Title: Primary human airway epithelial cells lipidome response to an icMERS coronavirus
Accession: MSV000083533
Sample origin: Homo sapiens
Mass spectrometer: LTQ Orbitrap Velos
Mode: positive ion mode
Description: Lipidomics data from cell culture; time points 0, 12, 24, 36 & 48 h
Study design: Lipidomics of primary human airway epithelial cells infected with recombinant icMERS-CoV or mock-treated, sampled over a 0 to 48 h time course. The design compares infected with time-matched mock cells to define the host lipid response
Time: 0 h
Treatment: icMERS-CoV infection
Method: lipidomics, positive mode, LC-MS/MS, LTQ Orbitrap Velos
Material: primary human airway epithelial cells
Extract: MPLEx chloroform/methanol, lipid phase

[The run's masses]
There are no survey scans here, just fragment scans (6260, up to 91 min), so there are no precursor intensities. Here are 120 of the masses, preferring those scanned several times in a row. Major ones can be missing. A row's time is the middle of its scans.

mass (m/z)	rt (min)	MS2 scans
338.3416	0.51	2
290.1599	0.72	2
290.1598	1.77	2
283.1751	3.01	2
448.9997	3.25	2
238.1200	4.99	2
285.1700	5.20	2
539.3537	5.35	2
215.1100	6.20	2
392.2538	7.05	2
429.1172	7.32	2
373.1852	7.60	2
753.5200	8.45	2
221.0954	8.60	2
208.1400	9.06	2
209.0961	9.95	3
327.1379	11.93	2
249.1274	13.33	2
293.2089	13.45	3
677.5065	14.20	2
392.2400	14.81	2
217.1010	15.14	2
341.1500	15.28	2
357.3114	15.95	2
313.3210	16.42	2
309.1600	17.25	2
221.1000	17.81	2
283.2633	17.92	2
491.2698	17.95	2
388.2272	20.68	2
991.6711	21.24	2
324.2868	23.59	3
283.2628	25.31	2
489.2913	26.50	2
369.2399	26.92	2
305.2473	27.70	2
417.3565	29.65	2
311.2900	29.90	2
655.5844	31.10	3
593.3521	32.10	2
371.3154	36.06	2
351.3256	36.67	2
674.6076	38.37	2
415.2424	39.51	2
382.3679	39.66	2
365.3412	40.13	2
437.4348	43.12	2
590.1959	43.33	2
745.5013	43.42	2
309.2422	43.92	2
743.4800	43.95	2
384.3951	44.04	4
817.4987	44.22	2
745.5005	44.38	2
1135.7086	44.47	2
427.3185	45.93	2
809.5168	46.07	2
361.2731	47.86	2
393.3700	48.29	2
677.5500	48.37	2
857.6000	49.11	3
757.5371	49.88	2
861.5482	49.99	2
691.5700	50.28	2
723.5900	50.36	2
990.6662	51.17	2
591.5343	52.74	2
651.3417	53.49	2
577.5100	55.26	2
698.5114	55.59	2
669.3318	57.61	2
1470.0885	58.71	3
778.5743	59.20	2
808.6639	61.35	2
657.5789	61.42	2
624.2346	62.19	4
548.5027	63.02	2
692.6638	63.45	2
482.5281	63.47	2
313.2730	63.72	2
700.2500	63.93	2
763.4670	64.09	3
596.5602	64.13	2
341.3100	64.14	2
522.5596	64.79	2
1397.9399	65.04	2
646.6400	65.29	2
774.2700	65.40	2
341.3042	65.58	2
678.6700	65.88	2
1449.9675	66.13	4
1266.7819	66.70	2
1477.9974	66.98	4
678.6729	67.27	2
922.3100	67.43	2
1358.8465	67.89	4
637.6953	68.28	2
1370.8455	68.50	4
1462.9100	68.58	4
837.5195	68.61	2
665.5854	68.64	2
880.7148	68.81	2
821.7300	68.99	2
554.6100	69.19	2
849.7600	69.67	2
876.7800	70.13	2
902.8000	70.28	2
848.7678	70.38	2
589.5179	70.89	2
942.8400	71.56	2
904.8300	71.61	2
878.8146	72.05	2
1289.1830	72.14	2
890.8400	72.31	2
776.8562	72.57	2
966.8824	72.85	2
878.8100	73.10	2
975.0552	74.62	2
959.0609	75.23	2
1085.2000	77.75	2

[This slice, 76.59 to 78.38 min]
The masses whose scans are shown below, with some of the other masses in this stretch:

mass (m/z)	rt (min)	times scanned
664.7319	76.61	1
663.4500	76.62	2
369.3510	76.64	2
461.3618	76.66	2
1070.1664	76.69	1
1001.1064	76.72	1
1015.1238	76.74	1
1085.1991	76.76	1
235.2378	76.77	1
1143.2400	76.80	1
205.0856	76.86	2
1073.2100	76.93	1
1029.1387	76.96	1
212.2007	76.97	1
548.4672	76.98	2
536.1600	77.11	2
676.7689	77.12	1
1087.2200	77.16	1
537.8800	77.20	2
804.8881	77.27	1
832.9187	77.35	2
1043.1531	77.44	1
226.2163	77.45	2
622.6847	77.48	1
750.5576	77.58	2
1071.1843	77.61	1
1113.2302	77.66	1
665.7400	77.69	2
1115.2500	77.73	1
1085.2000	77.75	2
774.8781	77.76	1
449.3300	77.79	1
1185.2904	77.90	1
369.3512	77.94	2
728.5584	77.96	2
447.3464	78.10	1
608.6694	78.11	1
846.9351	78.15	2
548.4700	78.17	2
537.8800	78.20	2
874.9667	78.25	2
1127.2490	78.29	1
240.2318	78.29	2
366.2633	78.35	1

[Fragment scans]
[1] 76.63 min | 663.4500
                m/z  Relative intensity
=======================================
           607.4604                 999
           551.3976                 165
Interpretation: Likely Tris(2,4-di-tert-butylphenyl)phosphate, CC(C)(C)c1ccc(OP(=O)(Oc2ccc(C(C)(C)C)cc2C(C)(C)C)Oc2ccc(C(C)(C)C)cc2C(C)(C)C)c(C(C)(C)C)c1 (C42H63O4P, [M+H]+). A better scan would help confirm this. Estimated probability 0.74.
Structure candidates for C42H63O4P [M+H]+, most likely first: Tris(2,4-di-tert-butylphenyl)phosphate, CC(C)(C)c1ccc(OP(=O)(Oc2ccc(C(C)(C)C)cc2C(C)(C)C)Oc2ccc(C(C)(C)C)cc2C(C)(C)C)c(C(C)(C)C)c1 0.74; tris(3,5-ditert-butylphenyl) phosphate, CC(C)(C)c1cc(OP(=O)(Oc2cc(C(C)(C)C)cc(C(C)(C)C)c2)Oc2cc(C(C)(C)C)cc(C(C)(C)C)c2)cc(C(C)(C)C)c1 0.04; not listed 0.22

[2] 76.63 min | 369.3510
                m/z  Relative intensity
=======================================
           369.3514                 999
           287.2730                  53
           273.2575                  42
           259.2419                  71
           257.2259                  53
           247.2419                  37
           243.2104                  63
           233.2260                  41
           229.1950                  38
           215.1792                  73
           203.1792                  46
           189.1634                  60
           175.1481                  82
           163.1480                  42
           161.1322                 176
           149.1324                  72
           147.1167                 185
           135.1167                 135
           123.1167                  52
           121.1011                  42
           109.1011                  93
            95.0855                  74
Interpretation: The ion is C27H45+. Estimated probability 1.00.
Annotated peaks: 95.0855 = C7H11+; 109.1011 = C8H13+; 121.1011 = C9H13+; 123.1167 = C9H15+; 135.1167 = C10H15+; 147.1167 = C11H15+; 149.1324 = C11H17+; 161.1322 = C12H17+; 163.1480 = C12H19+; 175.1481 = C13H19+ (C14H26 lost); 189.1634 = C14H21+ (C13H24 lost); 203.1792 = C15H23+ (C12H22 lost); 215.1792 = C16H23+ (C11H22 lost); 229.1950 = C17H25+ (C10H20 lost); 233.2260 = C17H29+ (C10H16 lost); 243.2104 = C18H27+ (C9H18 lost); 247.2419 = C18H31+ (C9H14 lost); 257.2259 = C19H29+ (C8H16 lost); 259.2419 = C19H31+ (C8H14 lost); 273.2575 = C20H33+ (C7H12 lost); 287.2730 = C21H35+ (C6H10 lost); 369.3514 = precursor

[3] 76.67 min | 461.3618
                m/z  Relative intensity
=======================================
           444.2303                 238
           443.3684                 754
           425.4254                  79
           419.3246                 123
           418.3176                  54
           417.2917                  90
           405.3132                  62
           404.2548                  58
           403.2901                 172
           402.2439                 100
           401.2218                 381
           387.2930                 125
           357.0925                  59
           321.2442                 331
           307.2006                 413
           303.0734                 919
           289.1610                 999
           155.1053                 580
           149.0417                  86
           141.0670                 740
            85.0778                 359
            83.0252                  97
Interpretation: The ion is C29H49O4+. A better scan would help confirm this. Much of the strong signal is not assigned to this ion.

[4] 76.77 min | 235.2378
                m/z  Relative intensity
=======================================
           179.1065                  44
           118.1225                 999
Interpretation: The ion is C12H31N2O2+. Estimated probability 0.97.
Annotated peaks: 118.1225 = C6H16NO+ (C6H15NO lost)

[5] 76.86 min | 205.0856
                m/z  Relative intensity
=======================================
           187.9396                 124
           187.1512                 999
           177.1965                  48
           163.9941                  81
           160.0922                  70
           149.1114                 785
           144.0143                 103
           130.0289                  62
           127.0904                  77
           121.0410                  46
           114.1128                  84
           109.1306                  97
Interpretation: Ion formula probably C12H13O3+. A better scan would help confirm this. Much of the strong signal is not assigned to this ion.

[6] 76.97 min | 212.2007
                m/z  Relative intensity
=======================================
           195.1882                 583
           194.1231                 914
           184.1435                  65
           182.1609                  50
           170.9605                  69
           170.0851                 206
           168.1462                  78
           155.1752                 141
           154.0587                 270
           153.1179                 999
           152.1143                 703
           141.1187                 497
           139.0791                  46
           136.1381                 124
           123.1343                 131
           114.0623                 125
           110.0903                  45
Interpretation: Ion formula probably C13H26NO+. Much of the strong signal is not assigned to this ion.

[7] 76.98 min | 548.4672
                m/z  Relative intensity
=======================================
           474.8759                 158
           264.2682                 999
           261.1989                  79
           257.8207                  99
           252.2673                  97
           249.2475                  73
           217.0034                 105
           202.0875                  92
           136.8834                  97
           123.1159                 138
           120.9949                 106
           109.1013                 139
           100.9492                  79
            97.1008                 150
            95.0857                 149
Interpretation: Ion formula probably C34H62NO4+. Estimated probability 0.70.
Annotated peaks: 95.0857 = C7H11+; 97.1008 = C7H13+; 109.1013 = C8H13+; 123.1159 = C9H15+; 252.2673 = C17H34N+; 264.2682 = C18H34N+

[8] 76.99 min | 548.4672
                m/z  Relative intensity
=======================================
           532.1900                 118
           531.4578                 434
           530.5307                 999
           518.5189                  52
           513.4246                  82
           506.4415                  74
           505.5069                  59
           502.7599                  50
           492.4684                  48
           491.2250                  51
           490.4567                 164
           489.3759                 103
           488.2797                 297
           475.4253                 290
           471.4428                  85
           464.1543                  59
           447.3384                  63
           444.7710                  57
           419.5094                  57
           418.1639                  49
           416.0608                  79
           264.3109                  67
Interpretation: Ion formula probably C34H62NO4+. A better scan would help confirm this. Much of the strong signal is not assigned to this ion.

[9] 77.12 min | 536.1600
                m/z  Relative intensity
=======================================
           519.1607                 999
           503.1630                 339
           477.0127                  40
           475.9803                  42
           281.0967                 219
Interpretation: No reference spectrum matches. Tentative formulas, best first: C21H30NO15+ 0.17.

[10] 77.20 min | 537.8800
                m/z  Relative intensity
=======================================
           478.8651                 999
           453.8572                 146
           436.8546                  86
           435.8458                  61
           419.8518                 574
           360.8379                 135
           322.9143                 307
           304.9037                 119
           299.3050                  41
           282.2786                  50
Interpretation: Likely inorganic or metal-containing ion. Estimated probability 0.80.

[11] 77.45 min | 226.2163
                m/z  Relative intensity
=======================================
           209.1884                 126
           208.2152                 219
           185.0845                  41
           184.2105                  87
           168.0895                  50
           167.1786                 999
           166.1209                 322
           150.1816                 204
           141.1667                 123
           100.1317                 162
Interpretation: Ion formula probably C14H28NO+. Estimated probability 0.82.
Annotated peaks: 167.1786 = C12H23+ (C2H5NO lost); 209.1884 = C14H25O+ (NH3 lost)

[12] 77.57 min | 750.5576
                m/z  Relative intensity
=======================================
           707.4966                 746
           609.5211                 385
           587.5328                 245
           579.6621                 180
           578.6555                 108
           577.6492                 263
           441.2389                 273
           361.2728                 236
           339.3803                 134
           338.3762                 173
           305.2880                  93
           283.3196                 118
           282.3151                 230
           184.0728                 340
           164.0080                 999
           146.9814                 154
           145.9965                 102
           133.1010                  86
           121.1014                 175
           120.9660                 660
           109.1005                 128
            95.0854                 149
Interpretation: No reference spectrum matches. No formula scored well. Fragments with one fitting formula: 133.1010 C10H13+, 121.1014 C9H13+, 109.1005 C8H13+, 95.0854 C7H11+.

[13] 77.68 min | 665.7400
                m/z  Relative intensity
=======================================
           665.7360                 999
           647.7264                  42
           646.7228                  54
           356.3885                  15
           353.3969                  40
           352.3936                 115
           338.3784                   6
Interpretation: Likely inorganic or metal-containing ion. A better scan would help confirm this. Estimated probability 0.78.

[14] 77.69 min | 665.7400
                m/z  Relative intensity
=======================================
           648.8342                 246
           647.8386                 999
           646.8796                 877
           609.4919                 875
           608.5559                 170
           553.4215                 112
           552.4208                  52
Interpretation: Likely inorganic or metal-containing ion. Estimated probability 0.80.

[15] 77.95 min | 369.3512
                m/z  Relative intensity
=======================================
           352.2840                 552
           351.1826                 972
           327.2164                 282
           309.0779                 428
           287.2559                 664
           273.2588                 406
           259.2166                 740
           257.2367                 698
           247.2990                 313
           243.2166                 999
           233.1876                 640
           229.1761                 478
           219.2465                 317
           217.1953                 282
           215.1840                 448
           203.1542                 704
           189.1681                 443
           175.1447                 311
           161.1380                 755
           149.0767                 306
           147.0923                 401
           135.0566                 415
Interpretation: The ion is C27H45+. A better scan would help confirm this. Much of the strong signal is not assigned to this ion.

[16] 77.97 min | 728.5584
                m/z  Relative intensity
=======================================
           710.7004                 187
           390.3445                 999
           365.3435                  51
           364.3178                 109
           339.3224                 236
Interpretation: The ion is C41H79NO7P+. A better scan would help confirm this.

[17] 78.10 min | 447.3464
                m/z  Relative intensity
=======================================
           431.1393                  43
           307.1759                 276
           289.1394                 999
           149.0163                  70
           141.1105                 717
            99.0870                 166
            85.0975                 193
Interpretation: Ion formula probably C28H47O4+. The call may need more than this one scan. Much of the strong signal is not assigned to this ion.

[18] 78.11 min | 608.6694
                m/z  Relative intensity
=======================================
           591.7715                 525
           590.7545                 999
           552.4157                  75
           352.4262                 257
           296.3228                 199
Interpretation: Ion formula probably C41H86NO+.

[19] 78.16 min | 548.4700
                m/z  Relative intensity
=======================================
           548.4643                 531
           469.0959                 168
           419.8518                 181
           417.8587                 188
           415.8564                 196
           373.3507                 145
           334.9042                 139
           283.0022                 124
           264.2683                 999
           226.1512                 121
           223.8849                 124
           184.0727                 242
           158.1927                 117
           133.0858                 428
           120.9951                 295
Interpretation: Ion formula probably C34H62NO4+. A better scan would help confirm this.

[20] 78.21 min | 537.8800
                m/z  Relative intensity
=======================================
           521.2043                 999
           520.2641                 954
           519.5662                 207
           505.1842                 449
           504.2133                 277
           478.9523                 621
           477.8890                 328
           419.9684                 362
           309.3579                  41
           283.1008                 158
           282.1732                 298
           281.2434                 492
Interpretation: Likely inorganic or metal-containing ion. A better scan would help confirm this. Estimated probability 0.78.

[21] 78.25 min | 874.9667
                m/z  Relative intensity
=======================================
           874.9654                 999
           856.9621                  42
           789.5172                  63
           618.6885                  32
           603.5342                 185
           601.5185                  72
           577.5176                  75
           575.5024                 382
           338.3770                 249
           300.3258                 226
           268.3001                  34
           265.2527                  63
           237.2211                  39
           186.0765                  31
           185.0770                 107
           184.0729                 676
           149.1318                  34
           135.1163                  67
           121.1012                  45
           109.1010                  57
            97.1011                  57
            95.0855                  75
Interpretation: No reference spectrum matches. No formula scored well. Fragments with one fitting formula: 135.1163 C10H15+, 121.1012 C9H13+, 109.1010 C8H13+, 97.1011 C7H13+, 95.0855 C7H11+.

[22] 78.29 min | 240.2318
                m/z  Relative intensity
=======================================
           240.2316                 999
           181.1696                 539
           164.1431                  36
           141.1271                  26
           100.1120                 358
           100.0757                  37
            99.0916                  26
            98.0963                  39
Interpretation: Ion formula probably C15H30NO+.

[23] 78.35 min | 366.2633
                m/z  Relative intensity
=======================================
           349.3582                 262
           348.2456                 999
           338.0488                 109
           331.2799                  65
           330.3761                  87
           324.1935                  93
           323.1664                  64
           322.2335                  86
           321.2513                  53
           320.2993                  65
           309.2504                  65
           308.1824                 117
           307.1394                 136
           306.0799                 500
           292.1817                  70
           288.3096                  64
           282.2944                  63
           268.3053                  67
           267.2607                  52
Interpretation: Ion formula probably C21H36NO4+. Much of the strong signal is not assigned to this ion.

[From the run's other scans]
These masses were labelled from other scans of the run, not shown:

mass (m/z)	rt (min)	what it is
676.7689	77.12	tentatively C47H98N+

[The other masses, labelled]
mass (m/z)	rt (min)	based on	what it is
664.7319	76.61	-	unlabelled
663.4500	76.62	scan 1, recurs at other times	likely Tris(2,4-di-tert-butylphenyl)phosphate, C42H63O4P [M+H]+, usually a lab contaminant (perhaps background, or a peak's tail)
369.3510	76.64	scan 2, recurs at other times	C27H45+ (perhaps background, or a peak's tail)
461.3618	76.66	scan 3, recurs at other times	probably C29H49O4+ (the spectrum may be mixed) (perhaps background, or a peak's tail)
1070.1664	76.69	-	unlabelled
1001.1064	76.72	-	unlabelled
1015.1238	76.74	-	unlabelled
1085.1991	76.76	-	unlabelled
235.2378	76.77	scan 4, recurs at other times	C12H31N2O2+ (perhaps background, or a peak's tail)
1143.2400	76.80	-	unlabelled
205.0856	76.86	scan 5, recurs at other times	tentatively C12H13O3+ (the spectrum may be mixed) (perhaps background, or a peak's tail)
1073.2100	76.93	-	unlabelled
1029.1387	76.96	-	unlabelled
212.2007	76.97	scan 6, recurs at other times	tentatively C13H26NO+ (the spectrum may be mixed) (perhaps background, or a peak's tail)
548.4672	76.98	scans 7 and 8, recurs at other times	tentatively C34H62NO4+ (perhaps background, or a peak's tail)
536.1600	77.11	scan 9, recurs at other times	unlabelled (perhaps background, or a peak's tail)
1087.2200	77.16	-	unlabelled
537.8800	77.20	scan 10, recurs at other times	probably an inorganic or metal-containing ion (perhaps background, or a peak's tail)
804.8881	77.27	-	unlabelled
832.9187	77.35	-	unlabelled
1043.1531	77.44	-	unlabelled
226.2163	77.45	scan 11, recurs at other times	tentatively C14H28NO+ (perhaps background, or a peak's tail)
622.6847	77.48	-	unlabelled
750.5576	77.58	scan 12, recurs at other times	unlabelled (perhaps background, or a peak's tail)
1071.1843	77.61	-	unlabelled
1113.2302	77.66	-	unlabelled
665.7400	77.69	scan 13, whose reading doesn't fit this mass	unlabelled
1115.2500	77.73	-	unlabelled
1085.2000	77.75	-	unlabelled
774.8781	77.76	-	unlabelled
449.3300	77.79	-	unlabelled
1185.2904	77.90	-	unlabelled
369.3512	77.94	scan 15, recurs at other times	probably C27H45+ (the spectrum may be mixed) (perhaps background, or a peak's tail)
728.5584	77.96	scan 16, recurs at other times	probably C41H79NO7P+ (perhaps background, or a peak's tail)
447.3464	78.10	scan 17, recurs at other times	tentatively C28H47O4+ (the spectrum may be mixed) (perhaps background, or a peak's tail)
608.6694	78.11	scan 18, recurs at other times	tentatively C41H86NO+ (perhaps background, or a peak's tail)
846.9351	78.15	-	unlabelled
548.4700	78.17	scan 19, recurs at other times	tentatively C34H62NO4+ (perhaps background, or a peak's tail)
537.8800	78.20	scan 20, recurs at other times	probably an inorganic or metal-containing ion (perhaps background, or a peak's tail)
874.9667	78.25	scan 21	unlabelled
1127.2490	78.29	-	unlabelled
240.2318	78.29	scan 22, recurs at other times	tentatively C15H30NO+ (perhaps background, or a peak's tail)
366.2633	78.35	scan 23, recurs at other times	tentatively C21H36NO4+ (the spectrum may be mixed) (perhaps background, or a peak's tail)